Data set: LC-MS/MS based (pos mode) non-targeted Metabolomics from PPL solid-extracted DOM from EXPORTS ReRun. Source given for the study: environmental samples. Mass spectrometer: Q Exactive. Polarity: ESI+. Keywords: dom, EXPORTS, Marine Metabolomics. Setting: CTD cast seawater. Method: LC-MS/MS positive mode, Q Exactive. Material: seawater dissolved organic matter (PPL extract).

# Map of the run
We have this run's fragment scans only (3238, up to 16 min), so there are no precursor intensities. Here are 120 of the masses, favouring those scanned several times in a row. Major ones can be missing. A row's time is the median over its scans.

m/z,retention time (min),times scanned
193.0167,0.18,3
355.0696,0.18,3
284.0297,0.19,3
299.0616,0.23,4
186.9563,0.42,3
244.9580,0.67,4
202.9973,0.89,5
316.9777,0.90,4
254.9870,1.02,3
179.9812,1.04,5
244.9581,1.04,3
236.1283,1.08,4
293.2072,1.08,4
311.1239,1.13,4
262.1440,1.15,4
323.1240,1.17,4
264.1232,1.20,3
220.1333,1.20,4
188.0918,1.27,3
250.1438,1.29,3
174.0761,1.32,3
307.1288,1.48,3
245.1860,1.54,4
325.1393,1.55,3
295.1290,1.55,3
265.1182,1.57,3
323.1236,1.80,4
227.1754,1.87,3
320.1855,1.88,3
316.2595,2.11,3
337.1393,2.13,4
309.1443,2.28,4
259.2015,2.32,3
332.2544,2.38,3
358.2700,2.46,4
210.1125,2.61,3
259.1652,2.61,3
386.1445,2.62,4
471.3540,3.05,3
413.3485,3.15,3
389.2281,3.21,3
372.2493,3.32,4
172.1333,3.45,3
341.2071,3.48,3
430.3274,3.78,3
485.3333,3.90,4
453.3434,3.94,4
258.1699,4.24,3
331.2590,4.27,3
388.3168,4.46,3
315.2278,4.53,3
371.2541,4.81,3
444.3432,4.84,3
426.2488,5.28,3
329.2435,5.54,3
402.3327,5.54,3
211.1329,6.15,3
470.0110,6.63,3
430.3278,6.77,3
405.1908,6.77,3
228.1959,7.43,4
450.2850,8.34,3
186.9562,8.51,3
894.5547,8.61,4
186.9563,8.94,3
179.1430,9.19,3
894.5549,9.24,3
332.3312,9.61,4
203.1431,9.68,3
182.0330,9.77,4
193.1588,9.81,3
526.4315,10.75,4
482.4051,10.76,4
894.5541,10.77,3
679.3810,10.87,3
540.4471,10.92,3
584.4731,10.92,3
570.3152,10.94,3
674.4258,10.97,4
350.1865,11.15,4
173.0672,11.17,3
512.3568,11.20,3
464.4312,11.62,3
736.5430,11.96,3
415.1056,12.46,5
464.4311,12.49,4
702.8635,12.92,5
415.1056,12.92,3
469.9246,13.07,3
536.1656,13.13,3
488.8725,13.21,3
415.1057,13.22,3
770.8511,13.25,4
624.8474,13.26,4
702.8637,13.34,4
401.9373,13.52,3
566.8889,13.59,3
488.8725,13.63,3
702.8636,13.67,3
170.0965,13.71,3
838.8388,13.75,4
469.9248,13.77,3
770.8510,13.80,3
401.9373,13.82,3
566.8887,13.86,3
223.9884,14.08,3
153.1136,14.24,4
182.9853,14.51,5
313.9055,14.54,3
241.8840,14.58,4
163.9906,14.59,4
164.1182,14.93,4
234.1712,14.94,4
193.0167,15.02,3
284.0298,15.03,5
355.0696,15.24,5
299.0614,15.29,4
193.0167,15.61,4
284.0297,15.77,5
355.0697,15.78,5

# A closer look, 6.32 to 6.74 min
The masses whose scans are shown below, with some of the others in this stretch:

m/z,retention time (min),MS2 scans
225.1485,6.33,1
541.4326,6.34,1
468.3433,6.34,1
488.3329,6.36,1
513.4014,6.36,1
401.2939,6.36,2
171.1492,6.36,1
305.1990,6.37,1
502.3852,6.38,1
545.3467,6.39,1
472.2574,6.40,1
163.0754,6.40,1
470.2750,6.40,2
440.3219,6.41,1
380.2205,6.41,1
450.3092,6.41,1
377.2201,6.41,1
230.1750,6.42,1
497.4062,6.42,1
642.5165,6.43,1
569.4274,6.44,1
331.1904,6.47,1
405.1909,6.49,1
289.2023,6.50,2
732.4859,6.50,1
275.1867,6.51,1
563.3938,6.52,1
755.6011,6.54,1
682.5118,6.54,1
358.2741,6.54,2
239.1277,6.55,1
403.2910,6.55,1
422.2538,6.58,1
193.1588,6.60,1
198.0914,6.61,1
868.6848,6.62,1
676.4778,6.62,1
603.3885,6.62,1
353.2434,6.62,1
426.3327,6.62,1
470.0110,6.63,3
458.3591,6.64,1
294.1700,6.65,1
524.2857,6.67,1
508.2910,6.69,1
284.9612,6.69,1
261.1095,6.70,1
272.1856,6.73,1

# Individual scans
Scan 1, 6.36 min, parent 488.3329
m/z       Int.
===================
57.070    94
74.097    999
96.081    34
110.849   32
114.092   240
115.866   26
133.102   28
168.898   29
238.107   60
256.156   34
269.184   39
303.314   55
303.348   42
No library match. Ranked ion formulas (unconfirmed): C24H46N3O7+ 0.23. By mass alone: 114.092 C6H12NO+, 74.097 C4H12N+, 57.070 C4H9+.

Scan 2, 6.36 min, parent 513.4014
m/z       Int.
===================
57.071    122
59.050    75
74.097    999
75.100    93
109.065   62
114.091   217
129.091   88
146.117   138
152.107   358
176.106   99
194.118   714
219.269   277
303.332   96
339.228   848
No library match. Ranked ion formulas (unconfirmed): C27H53N4O5+ 0.28. By mass alone: 152.107 C9H14NO+, 129.091 C7H13O2+, 114.091 C6H12NO+, 109.065 C7H9O+, 74.097 C4H12N+, 59.050 C3H7O+.

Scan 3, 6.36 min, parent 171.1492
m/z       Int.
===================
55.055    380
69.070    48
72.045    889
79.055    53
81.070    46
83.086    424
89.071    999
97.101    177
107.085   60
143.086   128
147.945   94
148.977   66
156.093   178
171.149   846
Likely formula C9H18N2O ([M+H]+, ion C9H19N2O+). (p = 0.89).
Ranked candidates for C9H18N2O [M+H]+:
- 3-Cyclohexyl-1,1-dimethylurea, CN(C)C(=O)NC1CCCCC1: 0.48
- other: 0.52
Peak formulas, by exact mass:
- m/z 55.055 C4H7+
- m/z 69.070 C5H9+
- m/z 72.045 C3H6NO+ (C6H13N lost)
- m/z 79.055 C6H7+
- m/z 81.070 C6H9+ (C3H10N2O lost)
- m/z 83.086 C6H11+ (C3H8N2O lost)
- m/z 89.071 C3H9N2O+ (C6H10 lost)
- m/z 97.101 C7H13+ (C2H6N2O lost)
- m/z 107.085 C8H11+
- m/z 171.149 precursor

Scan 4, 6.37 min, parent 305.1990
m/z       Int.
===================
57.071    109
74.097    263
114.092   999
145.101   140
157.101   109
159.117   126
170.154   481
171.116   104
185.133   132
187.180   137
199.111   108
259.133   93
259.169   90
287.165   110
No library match. No formula scored well. By mass alone: 145.101 C11H13+, 114.092 C6H12NO+, 74.097 C4H12N+.

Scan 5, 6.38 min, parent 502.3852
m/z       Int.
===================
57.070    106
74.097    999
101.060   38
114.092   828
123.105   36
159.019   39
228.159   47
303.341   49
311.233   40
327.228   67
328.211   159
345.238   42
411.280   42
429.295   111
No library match. Ranked ion formulas (unconfirmed): C26H52N3O6+ 0.15. By mass alone: 114.092 C6H12NO+, 74.097 C4H12N+, 57.070 C4H9+.

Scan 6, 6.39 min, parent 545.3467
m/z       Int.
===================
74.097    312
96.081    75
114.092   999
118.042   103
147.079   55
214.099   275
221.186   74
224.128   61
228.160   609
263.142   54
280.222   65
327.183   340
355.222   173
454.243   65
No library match. No formula scored well. By mass alone: 114.092 C6H12NO+, 96.081 C6H10N+, 74.097 C4H12N+.

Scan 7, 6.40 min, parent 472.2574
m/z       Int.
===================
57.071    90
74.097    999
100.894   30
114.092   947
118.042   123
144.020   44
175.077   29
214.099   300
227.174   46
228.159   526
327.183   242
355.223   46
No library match. No formula scored well. By mass alone: 114.092 C6H12NO+, 74.097 C4H12N+.

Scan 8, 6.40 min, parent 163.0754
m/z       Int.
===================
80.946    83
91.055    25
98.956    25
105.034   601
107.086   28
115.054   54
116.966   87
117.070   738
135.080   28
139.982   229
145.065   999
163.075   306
Likely formula C10H10O2 ([M+H]+, ion C10H11O2+). (p = 0.80).
Ranked candidates for C10H10O2 [M+H]+:
- Benzoylacetone, CC(=O)CC(=O)c1ccccc1: 0.06
- 4-oxo-4-phenylbutanal, O=CCCC(=O)c1ccccc1: 0.03
- Allyl benzoate, C=CCOC(=O)c1ccccc1: 0.03
- other: 0.88
Peak formulas, by exact mass:
- m/z 105.034 C7H5O+ (C3H6O lost)
- m/z 115.054 C9H7+ (CH4O2 lost)
- m/z 117.070 C9H9+ (CH2O2 lost)
- m/z 145.065 C10H9O+ (H2O lost)
- m/z 163.075 precursor

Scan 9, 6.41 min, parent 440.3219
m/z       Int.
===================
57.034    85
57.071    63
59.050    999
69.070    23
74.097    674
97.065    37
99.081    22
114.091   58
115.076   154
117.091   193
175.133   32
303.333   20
Ion formula probably C21H46NO8+. (p = 0.61).
Peak formulas, by exact mass:
- m/z 57.034 C3H5O+
- m/z 57.071 C4H9+
- m/z 59.050 C3H7O+
- m/z 115.076 C6H11O2+
- m/z 117.091 C6H13O2+

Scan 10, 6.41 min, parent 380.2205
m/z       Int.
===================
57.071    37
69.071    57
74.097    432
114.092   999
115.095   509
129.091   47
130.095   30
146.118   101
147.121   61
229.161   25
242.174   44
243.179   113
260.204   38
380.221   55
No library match. No formula scored well. By mass alone: 146.118 C7H16NO2+, 114.092 C6H12NO+, 74.097 C4H12N+, 69.071 C5H9+.

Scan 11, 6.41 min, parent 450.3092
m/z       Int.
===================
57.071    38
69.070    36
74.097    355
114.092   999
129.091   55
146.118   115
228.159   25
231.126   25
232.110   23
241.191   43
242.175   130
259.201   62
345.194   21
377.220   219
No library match. No formula scored well. By mass alone: 146.118 C7H16NO2+, 129.091 C7H13O2+, 114.092 C6H12NO+, 74.097 C4H12N+.

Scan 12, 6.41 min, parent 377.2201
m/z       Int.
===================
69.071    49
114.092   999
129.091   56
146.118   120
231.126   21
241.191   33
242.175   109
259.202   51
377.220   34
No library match. Ranked ion formulas (unconfirmed): C17H34N2O5P+ 0.28. By mass alone: 146.118 C7H16NO2+, 129.091 C7H13O2+, 114.092 C6H12NO+.

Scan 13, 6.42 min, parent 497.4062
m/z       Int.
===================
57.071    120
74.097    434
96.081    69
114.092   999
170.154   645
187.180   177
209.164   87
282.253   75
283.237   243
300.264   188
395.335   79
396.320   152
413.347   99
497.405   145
Likely formula C27H52N4O4 ([M+H]+, ion C27H53N4O4+). (p = 0.97). Likely class: Fatty Acyls.
Peak formulas, by exact mass:
- m/z 57.071 C4H9+
- m/z 74.097 C4H12N+
- m/z 96.081 C6H10N+
- m/z 114.092 C6H12NO+
- m/z 170.154 C10H20NO+
- m/z 187.180 C10H23N2O+
- m/z 497.405 precursor

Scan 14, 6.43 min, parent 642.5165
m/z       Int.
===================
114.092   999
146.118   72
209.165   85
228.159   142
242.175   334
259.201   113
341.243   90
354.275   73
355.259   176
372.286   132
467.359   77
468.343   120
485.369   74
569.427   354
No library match. No formula scored well. By mass alone: 146.118 C7H16NO2+, 114.092 C6H12NO+.

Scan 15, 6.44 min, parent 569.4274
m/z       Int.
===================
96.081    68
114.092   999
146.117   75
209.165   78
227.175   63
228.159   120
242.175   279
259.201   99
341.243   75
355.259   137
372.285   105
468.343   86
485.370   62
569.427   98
Likely formula C30H56N4O6 ([M+H]+, ion C30H57N4O6+). (p = 0.99).
Ranked candidates for C30H56N4O6 [M+H]+:
- CCCCC(=O)NCCCCCC(=O)NCCCCCC(=O)NCCCCCC(=O)NCCCCCC(=O)OC (in silico): 0.14
- other: 0.86
Peak formulas, by exact mass:
- m/z 96.081 C6H10N+
- m/z 114.092 C6H12NO+
- m/z 146.117 C7H16NO2+
- m/z 209.165 C12H21N2O+
- m/z 227.175 C12H23N2O2+
- m/z 228.159 C12H22NO3+
- m/z 259.201 C13H27N2O3+
- m/z 569.427 precursor

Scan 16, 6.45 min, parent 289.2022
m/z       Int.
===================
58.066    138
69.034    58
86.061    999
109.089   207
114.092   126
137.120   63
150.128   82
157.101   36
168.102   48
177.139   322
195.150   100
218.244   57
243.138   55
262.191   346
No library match. Ranked ion formulas (unconfirmed): C16H25N4O+ 0.44. Mass differences fit HCN to 262.191. By mass alone: 150.128 C10H16N+, 114.092 C6H12NO+, 86.061 C4H8NO+, 69.034 C4H5O+.

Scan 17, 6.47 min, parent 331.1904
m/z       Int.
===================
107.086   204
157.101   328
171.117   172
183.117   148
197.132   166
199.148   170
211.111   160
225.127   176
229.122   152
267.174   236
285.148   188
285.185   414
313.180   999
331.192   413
Composition C20H27O4+; not identified further.

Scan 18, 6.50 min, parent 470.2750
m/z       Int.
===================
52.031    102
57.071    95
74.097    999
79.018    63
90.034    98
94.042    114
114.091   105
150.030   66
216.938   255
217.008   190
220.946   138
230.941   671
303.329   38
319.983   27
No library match. No formula scored well. By mass alone: 114.091 C6H12NO+, 90.034 C6H4N+, 79.018 C5H3O+, 74.097 C4H12N+.

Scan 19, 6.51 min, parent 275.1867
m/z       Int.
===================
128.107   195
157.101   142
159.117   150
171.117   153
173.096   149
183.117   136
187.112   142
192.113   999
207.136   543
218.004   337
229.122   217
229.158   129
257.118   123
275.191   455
Ion formula probably C15H23N4O+. This spectrum alone may not be enough to confirm it. (p = 0.62).
Ranked candidates for C15H22N4O [M+H]+:
- CNC(=N)NCCCCNC(=O)C=Cc1ccccc1 (in silico): 0.10
- other: 0.90
Peak formulas, by exact mass:
- m/z 128.107 C7H14NO+
- m/z 157.101 C12H13+
- m/z 159.117 C12H15+
- m/z 171.117 C13H15+
- m/z 173.096 C12H13O+
- m/z 187.112 C13H15O+ (C2H8N4 lost)
- m/z 192.113 C10H14N3O+ (C5H9N lost)
- m/z 207.136 C11H17N3O+•
- m/z 229.122 C13H15N3O+•
- m/z 229.158 C14H19N3+•
- m/z 275.191 precursor

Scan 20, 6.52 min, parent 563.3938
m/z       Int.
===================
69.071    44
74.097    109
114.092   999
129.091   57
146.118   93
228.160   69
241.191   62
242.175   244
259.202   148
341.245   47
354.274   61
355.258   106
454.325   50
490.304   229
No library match. No formula scored well. By mass alone: 146.118 C7H16NO2+, 129.091 C7H13O2+, 114.092 C6H12NO+, 74.097 C4H12N+.

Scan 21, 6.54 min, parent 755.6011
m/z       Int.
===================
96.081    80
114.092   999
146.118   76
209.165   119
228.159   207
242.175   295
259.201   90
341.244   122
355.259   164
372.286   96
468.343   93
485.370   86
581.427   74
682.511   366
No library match. No formula scored well. By mass alone: 146.118 C7H16NO2+, 114.092 C6H12NO+, 96.081 C6H10N+.

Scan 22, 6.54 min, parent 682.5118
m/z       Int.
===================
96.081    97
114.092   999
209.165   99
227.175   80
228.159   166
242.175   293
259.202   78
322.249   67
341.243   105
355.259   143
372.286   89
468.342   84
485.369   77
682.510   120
Likely formula C36H67N5O7 ([M+H]+, ion C36H68N5O7+). (p = 0.95).
Peak formulas, by exact mass:
- m/z 96.081 C6H10N+
- m/z 114.092 C6H12NO+
- m/z 209.165 C12H21N2O+
- m/z 227.175 C12H23N2O2+
- m/z 228.159 C12H22NO3+
- m/z 259.202 C13H27N2O3+
- m/z 322.249 C18H32N3O2+
- m/z 341.243 C16H31N5O3+•
- m/z 355.259 C17H33N5O3+•
- m/z 468.342 C20H46N5O7+
- m/z 682.510 precursor

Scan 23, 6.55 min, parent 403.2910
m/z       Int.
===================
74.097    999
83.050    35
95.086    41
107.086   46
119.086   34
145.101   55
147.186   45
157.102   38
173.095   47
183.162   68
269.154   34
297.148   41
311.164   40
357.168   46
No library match. No formula scored well. By mass alone: 145.101 C11H13+, 74.097 C4H12N+.

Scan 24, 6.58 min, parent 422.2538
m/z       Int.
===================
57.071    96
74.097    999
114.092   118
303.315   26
Composition C23H36NO6+; not identified further. A better scan would help confirm this. (p = 0.90).
Peak formulas, by exact mass:
- m/z 57.071 C4H9+
- m/z 74.097 C4H12N+
- m/z 114.092 C6H12NO+

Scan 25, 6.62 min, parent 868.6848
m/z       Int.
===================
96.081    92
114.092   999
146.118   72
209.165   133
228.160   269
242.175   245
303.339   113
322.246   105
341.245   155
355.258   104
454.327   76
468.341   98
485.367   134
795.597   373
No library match. No formula scored well. By mass alone: 146.118 C7H16NO2+, 114.092 C6H12NO+, 96.081 C6H10N+.

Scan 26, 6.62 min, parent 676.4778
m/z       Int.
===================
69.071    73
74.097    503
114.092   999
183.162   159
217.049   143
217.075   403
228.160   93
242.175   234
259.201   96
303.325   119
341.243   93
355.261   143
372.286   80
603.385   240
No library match. No formula scored well. By mass alone: 114.092 C6H12NO+, 74.097 C4H12N+.

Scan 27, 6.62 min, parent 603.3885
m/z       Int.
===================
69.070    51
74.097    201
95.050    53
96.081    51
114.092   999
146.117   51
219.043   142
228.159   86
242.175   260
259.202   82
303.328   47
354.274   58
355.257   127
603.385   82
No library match. No formula scored well. By mass alone: 114.092 C6H12NO+, 96.081 C6H10N+, 95.050 C6H7O+, 74.097 C4H12N+, 69.070 C5H9+.

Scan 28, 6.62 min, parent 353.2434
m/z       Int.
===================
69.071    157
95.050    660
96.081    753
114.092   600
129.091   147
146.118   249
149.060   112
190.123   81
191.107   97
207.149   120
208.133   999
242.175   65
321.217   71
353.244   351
Composition C19H33N2O4+; not identified further. (p = 0.99). Likely class: Fatty Acyls.
Peak formulas, by exact mass:
- m/z 69.071 C5H9+
- m/z 95.050 C6H7O+
- m/z 96.081 C6H10N+
- m/z 114.092 C6H12NO+
- m/z 129.091 C7H13O2+
- m/z 146.118 C7H16NO2+
- m/z 149.060 C9H9O2+
- m/z 190.123 C12H16NO+
- m/z 191.107 C12H15O2+
- m/z 207.149 C12H19N2O+
- m/z 208.133 C12H18NO2+
- m/z 353.244 precursor

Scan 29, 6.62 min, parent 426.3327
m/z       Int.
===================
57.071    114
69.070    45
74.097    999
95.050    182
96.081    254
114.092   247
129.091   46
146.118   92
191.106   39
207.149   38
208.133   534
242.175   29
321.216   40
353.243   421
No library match. No formula scored well. By mass alone: 146.118 C7H16NO2+, 114.092 C6H12NO+, 96.081 C6H10N+, 95.050 C6H7O+, 74.097 C4H12N+.

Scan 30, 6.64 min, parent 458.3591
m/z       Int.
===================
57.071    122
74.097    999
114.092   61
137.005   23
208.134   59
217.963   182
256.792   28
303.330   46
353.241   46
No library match. Ranked ion formulas (unconfirmed): C24H48N3O5+ 0.18. By mass alone: 114.092 C6H12NO+, 74.097 C4H12N+.

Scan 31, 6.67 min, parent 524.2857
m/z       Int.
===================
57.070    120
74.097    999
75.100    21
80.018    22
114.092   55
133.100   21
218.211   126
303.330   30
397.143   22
Ion formula probably C27H42NO9+. A better scan would help confirm this. (p = 0.79).
Peak formulas, by exact mass:
- m/z 57.070 C4H9+
- m/z 74.097 C4H12N+
- m/z 114.092 C6H12NO+
- m/z 218.211 C12H28NO2+

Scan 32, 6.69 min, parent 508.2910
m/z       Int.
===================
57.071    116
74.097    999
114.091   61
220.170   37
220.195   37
Ion formula probably C27H42NO8+. A better scan would help confirm this. (p = 0.87).
Peak formulas, by exact mass:
- m/z 57.071 C4H9+
- m/z 74.097 C4H12N+
- m/z 114.091 C6H12NO+

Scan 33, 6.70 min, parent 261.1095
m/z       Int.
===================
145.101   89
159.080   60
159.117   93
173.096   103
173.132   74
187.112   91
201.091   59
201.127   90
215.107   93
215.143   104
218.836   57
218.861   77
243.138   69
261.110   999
Likely formula C13H18O4 ([M+Na]+, ion C13H18NaO4+). A better scan would help confirm this. (p = 0.83).
Peak formulas, by exact mass:
- m/z 145.101 C11H13+
- m/z 159.080 C11H11O+
- m/z 159.117 C12H15+
- m/z 173.096 C12H13O+
- m/z 187.112 C13H15O+
- m/z 201.091 C13H13O2+
- m/z 261.110 precursor

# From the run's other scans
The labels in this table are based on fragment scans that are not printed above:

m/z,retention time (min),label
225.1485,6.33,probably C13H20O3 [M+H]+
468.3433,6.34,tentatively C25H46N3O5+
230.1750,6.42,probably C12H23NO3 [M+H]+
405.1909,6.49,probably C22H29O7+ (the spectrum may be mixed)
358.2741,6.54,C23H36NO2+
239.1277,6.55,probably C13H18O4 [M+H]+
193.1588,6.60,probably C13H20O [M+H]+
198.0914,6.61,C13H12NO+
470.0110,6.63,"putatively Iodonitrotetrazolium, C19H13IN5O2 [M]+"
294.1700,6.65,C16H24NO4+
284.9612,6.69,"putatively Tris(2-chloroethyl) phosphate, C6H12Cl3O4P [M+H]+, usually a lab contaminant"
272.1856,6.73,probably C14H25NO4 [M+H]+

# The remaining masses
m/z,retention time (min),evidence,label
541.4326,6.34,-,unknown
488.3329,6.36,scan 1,unknown
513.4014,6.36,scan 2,unknown
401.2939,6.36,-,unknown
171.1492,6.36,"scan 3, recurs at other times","probably C9H18N2O [M+H]+ (perhaps background, or a peak's tail)"
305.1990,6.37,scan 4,unknown
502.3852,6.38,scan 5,unknown
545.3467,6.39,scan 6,unknown
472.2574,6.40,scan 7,unknown
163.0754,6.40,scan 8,probably C10H10O2 [M+H]+
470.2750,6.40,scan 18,unknown
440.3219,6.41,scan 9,tentatively C21H46NO8+
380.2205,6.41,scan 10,unknown
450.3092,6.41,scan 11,unknown
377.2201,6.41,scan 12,unknown
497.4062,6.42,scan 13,probably C27H52N4O4 [M+H]+
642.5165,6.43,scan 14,unknown
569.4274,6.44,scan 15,probably C30H56N4O6 [M+H]+
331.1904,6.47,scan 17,probably C20H27O4+
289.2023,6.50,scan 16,unknown
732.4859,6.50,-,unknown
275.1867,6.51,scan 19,tentatively C15H23N4O+
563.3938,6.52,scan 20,unknown
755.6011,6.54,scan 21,unknown
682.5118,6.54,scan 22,probably C36H67N5O7 [M+H]+
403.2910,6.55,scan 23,unknown
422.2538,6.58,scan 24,probably C23H36NO6+
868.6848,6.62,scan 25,unknown
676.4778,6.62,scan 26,unknown
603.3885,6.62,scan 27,unknown
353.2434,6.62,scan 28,C19H33N2O4+
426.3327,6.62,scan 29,unknown
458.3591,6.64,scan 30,unknown
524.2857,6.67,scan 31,tentatively C27H42NO9+
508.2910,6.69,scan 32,tentatively C27H42NO8+
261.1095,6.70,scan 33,probably C13H18O4 [M+Na]+